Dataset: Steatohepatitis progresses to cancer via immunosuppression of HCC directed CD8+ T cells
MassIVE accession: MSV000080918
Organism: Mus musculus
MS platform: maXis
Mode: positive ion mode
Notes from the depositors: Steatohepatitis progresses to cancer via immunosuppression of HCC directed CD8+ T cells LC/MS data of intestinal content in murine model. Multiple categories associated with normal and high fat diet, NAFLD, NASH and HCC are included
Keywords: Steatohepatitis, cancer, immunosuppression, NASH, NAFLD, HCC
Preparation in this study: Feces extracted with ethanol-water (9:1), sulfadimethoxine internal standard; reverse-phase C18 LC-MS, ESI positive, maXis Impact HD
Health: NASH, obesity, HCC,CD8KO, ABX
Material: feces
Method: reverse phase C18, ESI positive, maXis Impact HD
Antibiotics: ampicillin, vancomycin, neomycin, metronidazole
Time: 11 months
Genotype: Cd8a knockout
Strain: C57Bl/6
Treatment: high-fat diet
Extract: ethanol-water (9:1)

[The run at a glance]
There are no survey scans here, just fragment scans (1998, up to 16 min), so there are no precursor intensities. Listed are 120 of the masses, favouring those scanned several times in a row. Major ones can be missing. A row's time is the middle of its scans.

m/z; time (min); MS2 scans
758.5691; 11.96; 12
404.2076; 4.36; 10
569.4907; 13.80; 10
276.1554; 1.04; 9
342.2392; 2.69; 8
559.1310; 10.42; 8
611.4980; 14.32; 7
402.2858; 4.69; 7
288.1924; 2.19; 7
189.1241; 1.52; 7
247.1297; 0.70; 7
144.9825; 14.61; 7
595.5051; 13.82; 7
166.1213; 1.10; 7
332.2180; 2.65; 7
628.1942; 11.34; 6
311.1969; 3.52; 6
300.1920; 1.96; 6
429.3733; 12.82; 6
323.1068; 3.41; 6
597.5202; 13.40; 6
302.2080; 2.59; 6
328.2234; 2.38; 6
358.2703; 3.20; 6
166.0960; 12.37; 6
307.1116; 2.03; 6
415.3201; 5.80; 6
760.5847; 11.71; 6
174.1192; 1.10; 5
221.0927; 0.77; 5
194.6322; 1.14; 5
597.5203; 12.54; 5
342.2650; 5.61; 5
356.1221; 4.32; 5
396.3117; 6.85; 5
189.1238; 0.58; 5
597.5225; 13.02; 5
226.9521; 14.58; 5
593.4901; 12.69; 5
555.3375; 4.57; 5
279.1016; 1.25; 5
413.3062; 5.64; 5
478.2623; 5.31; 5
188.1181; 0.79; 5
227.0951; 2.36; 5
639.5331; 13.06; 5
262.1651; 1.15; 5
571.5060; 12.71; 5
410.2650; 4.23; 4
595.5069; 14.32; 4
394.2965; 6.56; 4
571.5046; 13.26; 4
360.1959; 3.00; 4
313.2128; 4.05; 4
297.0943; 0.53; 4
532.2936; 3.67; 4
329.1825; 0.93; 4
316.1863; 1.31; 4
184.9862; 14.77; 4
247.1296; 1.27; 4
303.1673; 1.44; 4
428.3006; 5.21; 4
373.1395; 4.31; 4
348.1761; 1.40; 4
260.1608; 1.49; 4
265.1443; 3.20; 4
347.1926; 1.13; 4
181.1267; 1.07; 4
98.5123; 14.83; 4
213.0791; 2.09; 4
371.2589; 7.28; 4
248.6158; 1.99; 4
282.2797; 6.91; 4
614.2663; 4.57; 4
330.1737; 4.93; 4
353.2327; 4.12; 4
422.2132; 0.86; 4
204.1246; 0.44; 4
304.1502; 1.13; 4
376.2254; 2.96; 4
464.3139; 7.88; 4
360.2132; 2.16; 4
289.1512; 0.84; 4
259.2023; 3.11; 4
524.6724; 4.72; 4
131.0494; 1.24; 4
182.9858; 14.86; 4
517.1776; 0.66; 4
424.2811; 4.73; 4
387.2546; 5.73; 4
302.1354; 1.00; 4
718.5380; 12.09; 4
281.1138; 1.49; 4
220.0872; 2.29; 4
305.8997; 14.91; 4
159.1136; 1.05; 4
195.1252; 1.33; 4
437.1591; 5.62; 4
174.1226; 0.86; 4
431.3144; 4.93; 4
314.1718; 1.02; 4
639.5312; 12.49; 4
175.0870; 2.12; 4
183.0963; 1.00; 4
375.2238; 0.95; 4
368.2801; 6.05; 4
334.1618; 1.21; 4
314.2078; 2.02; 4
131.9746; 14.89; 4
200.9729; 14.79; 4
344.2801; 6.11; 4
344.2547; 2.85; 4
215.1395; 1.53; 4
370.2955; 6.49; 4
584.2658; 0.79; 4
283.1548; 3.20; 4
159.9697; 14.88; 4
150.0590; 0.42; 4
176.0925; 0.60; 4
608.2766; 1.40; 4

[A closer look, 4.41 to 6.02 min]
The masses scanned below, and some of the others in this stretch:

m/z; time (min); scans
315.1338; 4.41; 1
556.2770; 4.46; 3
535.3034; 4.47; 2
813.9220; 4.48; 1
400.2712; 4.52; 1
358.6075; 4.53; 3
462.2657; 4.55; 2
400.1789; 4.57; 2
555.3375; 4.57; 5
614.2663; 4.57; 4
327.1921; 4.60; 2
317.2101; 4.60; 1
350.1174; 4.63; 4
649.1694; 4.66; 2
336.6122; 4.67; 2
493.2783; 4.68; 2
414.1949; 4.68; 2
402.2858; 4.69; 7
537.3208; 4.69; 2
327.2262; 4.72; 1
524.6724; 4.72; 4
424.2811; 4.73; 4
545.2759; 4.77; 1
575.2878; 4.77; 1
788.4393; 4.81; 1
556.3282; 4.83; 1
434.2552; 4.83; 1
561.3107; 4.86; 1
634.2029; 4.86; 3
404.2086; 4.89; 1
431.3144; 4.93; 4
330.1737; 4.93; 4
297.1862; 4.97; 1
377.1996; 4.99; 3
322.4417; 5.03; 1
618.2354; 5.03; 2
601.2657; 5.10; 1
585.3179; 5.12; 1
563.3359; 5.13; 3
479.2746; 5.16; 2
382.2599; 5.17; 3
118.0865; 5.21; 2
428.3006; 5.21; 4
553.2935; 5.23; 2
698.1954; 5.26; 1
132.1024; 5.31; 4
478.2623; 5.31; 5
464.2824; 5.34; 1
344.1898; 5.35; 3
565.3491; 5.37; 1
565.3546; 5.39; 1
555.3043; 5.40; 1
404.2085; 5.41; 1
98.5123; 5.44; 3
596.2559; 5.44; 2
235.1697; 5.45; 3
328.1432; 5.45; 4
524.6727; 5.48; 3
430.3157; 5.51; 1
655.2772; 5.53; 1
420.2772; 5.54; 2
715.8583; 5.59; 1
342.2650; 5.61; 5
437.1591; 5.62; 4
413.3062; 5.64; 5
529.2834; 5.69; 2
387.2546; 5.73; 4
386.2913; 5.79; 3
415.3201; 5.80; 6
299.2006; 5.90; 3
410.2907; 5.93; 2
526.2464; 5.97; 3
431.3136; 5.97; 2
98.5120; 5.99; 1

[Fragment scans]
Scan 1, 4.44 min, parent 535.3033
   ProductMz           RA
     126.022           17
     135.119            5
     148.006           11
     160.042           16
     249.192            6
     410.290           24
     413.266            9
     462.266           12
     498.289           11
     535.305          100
Ion C25H47N2O8S+, likely [M+H]+ of C25H46N2O8S; structure open. This scan alone may not settle the call. Confidence 0.72.
Structure candidates for C25H46N2O8S [M+H]+, most likely first: C[N+](C)(C)CC(CC(=O)[O-])OC(=O)CCCCCCCC=CCCCCCC(=O)NCCS(=O)(=O)O (in silico) 0.15 | not listed 0.85

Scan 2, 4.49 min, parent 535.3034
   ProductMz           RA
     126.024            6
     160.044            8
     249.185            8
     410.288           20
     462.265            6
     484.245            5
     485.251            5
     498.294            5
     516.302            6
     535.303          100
Best ion formula, uncertain: C25H47N2O8S+. This scan alone may not settle the call. Confidence 0.71.
Structure candidates for C25H46N2O8S [M+H]+, most likely first: C[N+](C)(C)CC(CC(=O)[O-])OC(=O)CCCCCCCC=CCCCCCC(=O)NCCS(=O)(=O)O (in silico) 0.13 | not listed 0.87

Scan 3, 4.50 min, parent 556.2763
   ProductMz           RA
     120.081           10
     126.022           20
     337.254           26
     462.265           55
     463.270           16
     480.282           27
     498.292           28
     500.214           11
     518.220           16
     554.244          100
Mass differences fit C4H8 to 500.214. Low-mass fragments fit 120.081 C8H10N+.

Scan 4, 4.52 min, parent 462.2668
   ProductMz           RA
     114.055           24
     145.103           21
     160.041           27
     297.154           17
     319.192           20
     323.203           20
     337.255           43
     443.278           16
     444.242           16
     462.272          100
Composition C26H40NO4S+; not identified further. This scan alone may not settle the call. Confidence 0.94.

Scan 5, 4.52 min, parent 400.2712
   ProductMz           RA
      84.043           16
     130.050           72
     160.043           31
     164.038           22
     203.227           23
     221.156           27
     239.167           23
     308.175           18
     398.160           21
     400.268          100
Best ion formula, uncertain: C21H38NO6+. This scan alone may not settle the call. Some main peaks are unassigned, so the spectrum may be mixed.

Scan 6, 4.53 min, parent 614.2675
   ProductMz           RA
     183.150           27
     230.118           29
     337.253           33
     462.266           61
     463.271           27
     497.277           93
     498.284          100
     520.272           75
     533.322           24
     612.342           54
Candidate ion formulas, none certain: C35H40N3O5S+ 0.10.

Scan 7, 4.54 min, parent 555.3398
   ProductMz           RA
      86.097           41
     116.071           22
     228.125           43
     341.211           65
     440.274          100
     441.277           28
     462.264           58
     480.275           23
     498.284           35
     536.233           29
Assigned ions: 498.284 C24H40N3O8+, 462.264 C24H36N3O6+, 440.274 C22H38N3O6+, 228.125 C11H18NO4+, 116.071 C5H10NO2+, 86.097 C5H12N+. Ion C27H47N4O8+, likely [M+H]+ of C27H46N4O8; structure open. Confidence 0.89.

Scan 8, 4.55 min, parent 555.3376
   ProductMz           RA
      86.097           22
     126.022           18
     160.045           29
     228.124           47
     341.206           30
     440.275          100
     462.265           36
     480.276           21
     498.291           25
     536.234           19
Ion C27H47N4O8+, likely [M+H]+ of C27H46N4O8; structure open. This scan alone may not settle the call. Confidence 0.88.

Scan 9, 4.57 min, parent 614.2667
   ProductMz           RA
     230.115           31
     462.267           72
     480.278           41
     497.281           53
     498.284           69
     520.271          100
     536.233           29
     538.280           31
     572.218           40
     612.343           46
Mass differences fit C3H6 to 572.218.

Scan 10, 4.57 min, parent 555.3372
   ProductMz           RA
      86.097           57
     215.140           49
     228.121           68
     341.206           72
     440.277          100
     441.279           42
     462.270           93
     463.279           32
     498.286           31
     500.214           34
Ion C27H47N4O8+, likely [M+H]+ of C27H46N4O8; structure open. This scan alone may not settle the call. Confidence 0.88.

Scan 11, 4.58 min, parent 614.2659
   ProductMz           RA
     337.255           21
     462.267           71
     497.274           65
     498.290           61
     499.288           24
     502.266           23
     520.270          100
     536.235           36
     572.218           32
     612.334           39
Mass differences fit C3H6 to 572.218. Candidate ion formulas, none certain: C38H36N3O5+ 0.09.

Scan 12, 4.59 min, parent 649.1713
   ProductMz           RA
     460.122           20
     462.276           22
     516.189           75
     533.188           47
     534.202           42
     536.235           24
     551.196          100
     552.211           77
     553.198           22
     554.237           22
Mass differences fit H3PO4 to 551.196.

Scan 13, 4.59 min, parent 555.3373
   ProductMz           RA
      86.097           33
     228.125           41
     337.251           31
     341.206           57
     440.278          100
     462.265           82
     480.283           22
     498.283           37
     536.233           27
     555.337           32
Assigned product ions: 498.283 C24H40N3O8+, 440.278 C22H38N3O6+, 228.125 C11H18NO4+. Ion C27H47N4O8+, likely [M+H]+ of C27H46N4O8; structure open. Confidence 0.88.

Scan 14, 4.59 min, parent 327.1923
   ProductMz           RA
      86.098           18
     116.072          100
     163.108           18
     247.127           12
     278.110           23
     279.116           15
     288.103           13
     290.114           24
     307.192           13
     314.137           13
Ion C16H27N2O5+, likely [M+H]+ of C16H26N2O5; structure open. This scan alone may not settle the call. Confidence 0.76.

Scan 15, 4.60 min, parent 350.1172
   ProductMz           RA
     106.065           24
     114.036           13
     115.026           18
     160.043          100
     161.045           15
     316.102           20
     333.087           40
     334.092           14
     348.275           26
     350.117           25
Tentatively Ampicillin, CC1(C)SC2C(NC(=O)C(N)c3ccccc3)C(=O)N2C1C(=O)O or a related isomer (C16H19N3O4S, [M+H]+). Confidence 0.60. Class: Lactams.

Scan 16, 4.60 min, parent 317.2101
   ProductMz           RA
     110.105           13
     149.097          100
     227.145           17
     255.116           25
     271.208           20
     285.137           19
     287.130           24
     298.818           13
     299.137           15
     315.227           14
Best ion formula, uncertain: C20H29O3+.

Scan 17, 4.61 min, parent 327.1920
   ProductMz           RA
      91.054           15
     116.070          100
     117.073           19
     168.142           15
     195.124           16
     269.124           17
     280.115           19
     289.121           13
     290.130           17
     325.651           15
Ion C16H27N2O5+, likely [M+H]+ of C16H26N2O5; structure open. This scan alone may not settle the call. Confidence 0.76.

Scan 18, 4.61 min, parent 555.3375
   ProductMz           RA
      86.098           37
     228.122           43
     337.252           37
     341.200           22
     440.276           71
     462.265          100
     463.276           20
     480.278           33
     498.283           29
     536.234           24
Ion C27H47N4O8+, likely [M+H]+ of C27H46N4O8; structure open. This scan alone may not settle the call. Confidence 0.88.

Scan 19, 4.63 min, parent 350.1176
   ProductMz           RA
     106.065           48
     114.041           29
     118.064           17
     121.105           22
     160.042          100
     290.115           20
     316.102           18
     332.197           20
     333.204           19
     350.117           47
Fragment formulas: 160.042 C6H10NO2S+, 118.064 C8H8N+, 106.065 C7H8N+. Tentatively Ampicillin, CC1(C)SC2C(NC(=O)C(N)c3ccccc3)C(=O)N2C1C(=O)O or a related isomer (C16H19N3O4S, [M+H]+). Confidence 0.57.

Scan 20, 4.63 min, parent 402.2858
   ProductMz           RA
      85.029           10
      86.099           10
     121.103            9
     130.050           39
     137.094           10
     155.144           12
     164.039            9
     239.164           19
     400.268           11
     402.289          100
Composition C21H40NO6+; not identified further. This scan alone may not settle the call.

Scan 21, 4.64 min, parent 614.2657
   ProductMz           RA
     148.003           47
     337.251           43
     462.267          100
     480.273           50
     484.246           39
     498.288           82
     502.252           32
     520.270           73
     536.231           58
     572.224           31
Candidate ion formulas, none certain: C32H40NO11+ 0.28; C38H36N3O5+ 0.23.

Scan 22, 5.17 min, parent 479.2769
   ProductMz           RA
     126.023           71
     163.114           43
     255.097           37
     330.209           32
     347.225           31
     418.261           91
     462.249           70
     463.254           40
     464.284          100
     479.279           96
Mass differences fit NH3 to 462.249. Best ion formula, uncertain: C25H39N2O7+. This scan alone may not settle the call. Confidence 0.59.

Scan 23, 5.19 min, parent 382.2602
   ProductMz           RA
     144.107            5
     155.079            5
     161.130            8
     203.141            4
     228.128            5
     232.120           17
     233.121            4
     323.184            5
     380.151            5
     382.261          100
Mass differences fit C3H9N to 323.184. Best ion formula, uncertain: C21H36NO5+. This scan alone may not settle the call.

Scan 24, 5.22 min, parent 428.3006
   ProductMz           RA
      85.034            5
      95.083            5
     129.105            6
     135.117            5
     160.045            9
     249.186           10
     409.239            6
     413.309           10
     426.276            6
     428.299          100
Best ion formula, uncertain: C23H42NO6+. This scan alone may not settle the call.

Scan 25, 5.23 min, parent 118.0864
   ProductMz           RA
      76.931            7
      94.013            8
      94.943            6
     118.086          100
Best ion formula, uncertain: C5H12NO2+.

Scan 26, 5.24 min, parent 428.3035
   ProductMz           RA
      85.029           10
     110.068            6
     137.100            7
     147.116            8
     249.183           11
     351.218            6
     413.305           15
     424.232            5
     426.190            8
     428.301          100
Best ion formula, uncertain: C23H42NO6+. This scan alone may not settle the call.

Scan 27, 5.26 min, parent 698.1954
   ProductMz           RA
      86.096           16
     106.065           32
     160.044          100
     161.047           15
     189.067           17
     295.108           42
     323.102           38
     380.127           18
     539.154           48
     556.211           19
Low-mass fragments fit 86.096 C5H12N+.

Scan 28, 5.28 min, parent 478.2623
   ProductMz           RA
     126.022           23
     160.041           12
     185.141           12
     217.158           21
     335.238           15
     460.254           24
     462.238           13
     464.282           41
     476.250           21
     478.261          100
Mass differences fit H2O to 460.254. Best ion formula, uncertain: C26H40NO5S+. Confidence 0.58. Class: Steroids and steroid derivatives.

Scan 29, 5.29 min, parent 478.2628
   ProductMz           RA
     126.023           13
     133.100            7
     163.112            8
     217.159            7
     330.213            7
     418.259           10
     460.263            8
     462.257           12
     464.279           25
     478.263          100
Composition C26H40NO5S+; not identified further. This scan alone may not settle the call. Confidence 0.96.

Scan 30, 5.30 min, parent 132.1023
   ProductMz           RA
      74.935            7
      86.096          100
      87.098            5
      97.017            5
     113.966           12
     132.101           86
Mass differences fit CH2O2 to 86.096. Tentatively Leucine, CC(C)CC(N)C(=O)O or a related isomer (C6H13NO2, [M+H]+). Confidence 0.61.

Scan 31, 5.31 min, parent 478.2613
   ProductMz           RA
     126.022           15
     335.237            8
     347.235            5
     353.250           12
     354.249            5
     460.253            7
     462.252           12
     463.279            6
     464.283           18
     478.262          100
Mass differences fit H2O to 460.253. Composition C26H40NO5S+; not identified further. This scan alone may not settle the call. Confidence 0.97.

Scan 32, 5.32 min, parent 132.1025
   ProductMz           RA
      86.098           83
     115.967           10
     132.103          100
Mass differences fit CH2O2 to 86.098. Ion C6H14NO2+, likely [M+H]+ of C6H13NO2; structure open. Confidence 0.88. Class: Carboxylic acids and derivatives. This scan alone may not settle the call.

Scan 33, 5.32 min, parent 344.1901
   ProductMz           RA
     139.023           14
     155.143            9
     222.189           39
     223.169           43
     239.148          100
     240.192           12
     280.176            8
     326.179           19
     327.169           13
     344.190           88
Mass differences fit H2O to 326.179. Ion C17H30NO4S+, likely [M+H]+ of C17H29NO4S; structure open. This scan alone may not settle the call. Confidence 0.76.

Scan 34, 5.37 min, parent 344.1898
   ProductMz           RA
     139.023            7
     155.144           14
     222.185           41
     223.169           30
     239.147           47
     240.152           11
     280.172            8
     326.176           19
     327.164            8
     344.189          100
Mass differences fit NH3 to 327.164, CH2O2 + H2O to 280.172. Fragments: 239.147 C14H23OS+, 222.185 C14H24NO+. Ion C17H30NO4S+, likely [M+H]+ of C17H29NO4S; structure open. Confidence 0.79.

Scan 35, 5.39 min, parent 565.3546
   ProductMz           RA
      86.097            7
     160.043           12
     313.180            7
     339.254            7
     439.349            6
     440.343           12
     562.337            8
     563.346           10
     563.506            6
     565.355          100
Ion C27H53N2O8S+, likely [M+H]+ of C27H52N2O8S; structure open. This scan alone may not settle the call. Confidence 0.84.
Structure candidates for C27H52N2O8S [M+H]+, most likely first: C[N+](C)(C)CC(CC(=O)[O-])OC(=O)CCCCCCCCCCCCCCCCC(=O)NCCS(=O)(=O)O (in silico) 0.18 | not listed 0.82

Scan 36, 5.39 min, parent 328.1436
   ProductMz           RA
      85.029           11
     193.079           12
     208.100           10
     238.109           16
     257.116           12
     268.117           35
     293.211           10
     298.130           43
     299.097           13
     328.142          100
Low-mass fragments fit 85.029 C4H5O2+.

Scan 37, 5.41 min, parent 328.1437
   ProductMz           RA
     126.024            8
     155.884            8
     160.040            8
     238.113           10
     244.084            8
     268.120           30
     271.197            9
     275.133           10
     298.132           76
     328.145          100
Mass differences fit CH2O to 298.132, C2H4O2 to 268.120.

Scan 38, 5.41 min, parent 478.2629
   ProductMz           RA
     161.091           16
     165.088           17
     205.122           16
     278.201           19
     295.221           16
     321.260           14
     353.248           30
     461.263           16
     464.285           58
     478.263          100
Composition C26H40NO5S+; not identified further. This scan alone may not settle the call. Confidence 0.91.

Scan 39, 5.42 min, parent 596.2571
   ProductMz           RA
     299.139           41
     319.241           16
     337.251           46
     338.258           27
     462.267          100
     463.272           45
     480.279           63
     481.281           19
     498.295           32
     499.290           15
Tentatively 3-Sulfocholyltaurine, CC(CCC(=O)NCCS(=O)(=O)O)C1CCC2C3C(O)CC4CC(OS(=O)(=O)O)CCC4(C)C3CC(O)C12C or a related isomer (C26H45NO10S2, [M+H]+). Confidence 0.52.
Structure candidates for C26H45NO10S2 [M+H]+, most likely first: 3-Sulfocholyltaurine, CC(CCC(=O)NCCS(=O)(=O)O)C1CCC2C3C(O)CC4CC(OS(=O)(=O)O)CCC4(C)C3CC(O)C12C 0.32 | CC(CCC(=O)NCCS(=O)(=O)O)C1CCC2C3C(OS(=O)(=O)O)CC4CC(O)CCC4(C)C3CC(O)C12C 0.07 | CC(CCC(=O)NCCS(=O)(=O)O)C1CCC2C3C(OS(=O)(=O)O)C(O)C4CC(O)CCC4(C)C3CCC12C 0.03 | not listed 0.58

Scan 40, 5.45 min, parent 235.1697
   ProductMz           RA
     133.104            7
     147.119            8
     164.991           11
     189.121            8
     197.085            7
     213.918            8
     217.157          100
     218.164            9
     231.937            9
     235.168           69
Ion C15H23O2+, likely [M+H]+ of C15H22O2; structure open. Confidence 0.88.

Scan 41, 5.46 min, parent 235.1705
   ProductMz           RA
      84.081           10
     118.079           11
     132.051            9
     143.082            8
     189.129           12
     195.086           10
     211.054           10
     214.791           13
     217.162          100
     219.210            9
Mass differences fit C2H6O to 189.129. Low-mass fragments fit 84.081 C5H10N+.

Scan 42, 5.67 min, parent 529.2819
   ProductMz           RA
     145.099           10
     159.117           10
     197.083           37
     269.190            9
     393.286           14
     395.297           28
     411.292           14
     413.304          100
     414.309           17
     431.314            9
Composition C27H45O8S+; not identified further. Confidence 0.90.

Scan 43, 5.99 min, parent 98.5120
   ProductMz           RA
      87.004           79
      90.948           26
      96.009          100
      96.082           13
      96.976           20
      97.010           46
No confident match or formula.

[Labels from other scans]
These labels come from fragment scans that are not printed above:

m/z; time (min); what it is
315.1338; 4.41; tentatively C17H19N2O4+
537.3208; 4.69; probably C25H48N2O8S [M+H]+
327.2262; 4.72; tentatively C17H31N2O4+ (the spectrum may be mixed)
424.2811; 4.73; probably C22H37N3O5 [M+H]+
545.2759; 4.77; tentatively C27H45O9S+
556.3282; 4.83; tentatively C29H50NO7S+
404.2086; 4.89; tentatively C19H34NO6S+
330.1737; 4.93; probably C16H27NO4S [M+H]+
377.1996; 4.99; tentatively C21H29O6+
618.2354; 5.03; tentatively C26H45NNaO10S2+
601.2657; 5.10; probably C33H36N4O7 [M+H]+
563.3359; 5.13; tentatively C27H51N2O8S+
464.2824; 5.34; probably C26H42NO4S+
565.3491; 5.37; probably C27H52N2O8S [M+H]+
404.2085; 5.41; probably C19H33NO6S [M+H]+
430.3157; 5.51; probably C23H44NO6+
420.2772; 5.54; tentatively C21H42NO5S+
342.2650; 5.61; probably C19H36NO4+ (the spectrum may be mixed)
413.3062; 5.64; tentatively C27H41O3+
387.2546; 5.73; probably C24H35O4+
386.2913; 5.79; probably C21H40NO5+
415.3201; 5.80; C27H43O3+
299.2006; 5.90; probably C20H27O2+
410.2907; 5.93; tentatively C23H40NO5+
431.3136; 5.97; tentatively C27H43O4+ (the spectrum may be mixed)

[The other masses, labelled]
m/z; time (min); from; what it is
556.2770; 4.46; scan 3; not assigned
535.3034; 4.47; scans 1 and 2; probably C25H46N2O8S [M+H]+
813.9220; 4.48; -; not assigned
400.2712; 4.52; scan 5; tentatively C21H38NO6+ (the spectrum may be mixed)
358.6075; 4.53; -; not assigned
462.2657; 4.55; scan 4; probably C26H40NO4S+
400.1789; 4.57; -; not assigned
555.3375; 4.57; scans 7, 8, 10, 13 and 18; probably C27H46N4O8 [M+H]+
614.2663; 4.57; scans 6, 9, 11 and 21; not assigned
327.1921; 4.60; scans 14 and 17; probably C16H26N2O5 [M+H]+
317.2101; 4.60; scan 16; tentatively C20H29O3+
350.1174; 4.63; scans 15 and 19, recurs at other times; tentatively Ampicillin or an isomer, C16H19N3O4S [M+H]+ (perhaps background, or a peak's tail)
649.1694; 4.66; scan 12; not assigned
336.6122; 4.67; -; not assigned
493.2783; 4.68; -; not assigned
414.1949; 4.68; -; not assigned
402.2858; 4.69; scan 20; probably C21H40NO6+
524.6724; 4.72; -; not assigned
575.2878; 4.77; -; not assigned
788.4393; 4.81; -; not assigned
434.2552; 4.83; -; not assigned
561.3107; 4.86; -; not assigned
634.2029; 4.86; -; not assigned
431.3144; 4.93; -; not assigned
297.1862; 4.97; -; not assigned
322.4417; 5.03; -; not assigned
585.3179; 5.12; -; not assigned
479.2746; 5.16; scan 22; tentatively C25H39N2O7+
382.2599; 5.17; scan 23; tentatively C21H36NO5+
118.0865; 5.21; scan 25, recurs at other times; tentatively C5H12NO2+ (perhaps background, or a peak's tail)
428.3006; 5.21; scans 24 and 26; tentatively C23H42NO6+
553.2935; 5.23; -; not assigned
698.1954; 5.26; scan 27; not assigned
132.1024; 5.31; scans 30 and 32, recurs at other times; tentatively Leucine or an isomer, C6H13NO2 [M+H]+ (perhaps background, or a peak's tail)
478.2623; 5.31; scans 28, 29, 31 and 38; tentatively C26H40NO5S+
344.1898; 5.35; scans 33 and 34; probably C17H29NO4S [M+H]+
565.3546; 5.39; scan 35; probably C27H52N2O8S [M+H]+
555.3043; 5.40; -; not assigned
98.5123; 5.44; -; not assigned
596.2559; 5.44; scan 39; tentatively 3-Sulfocholyltaurine or an isomer, C26H45NO10S2 [M+H]+
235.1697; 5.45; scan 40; probably C15H22O2 [M+H]+
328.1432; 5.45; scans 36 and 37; not assigned
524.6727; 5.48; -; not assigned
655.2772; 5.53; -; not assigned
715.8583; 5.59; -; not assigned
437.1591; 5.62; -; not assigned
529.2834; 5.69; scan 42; C27H45O8S+
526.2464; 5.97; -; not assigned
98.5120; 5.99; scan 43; not assigned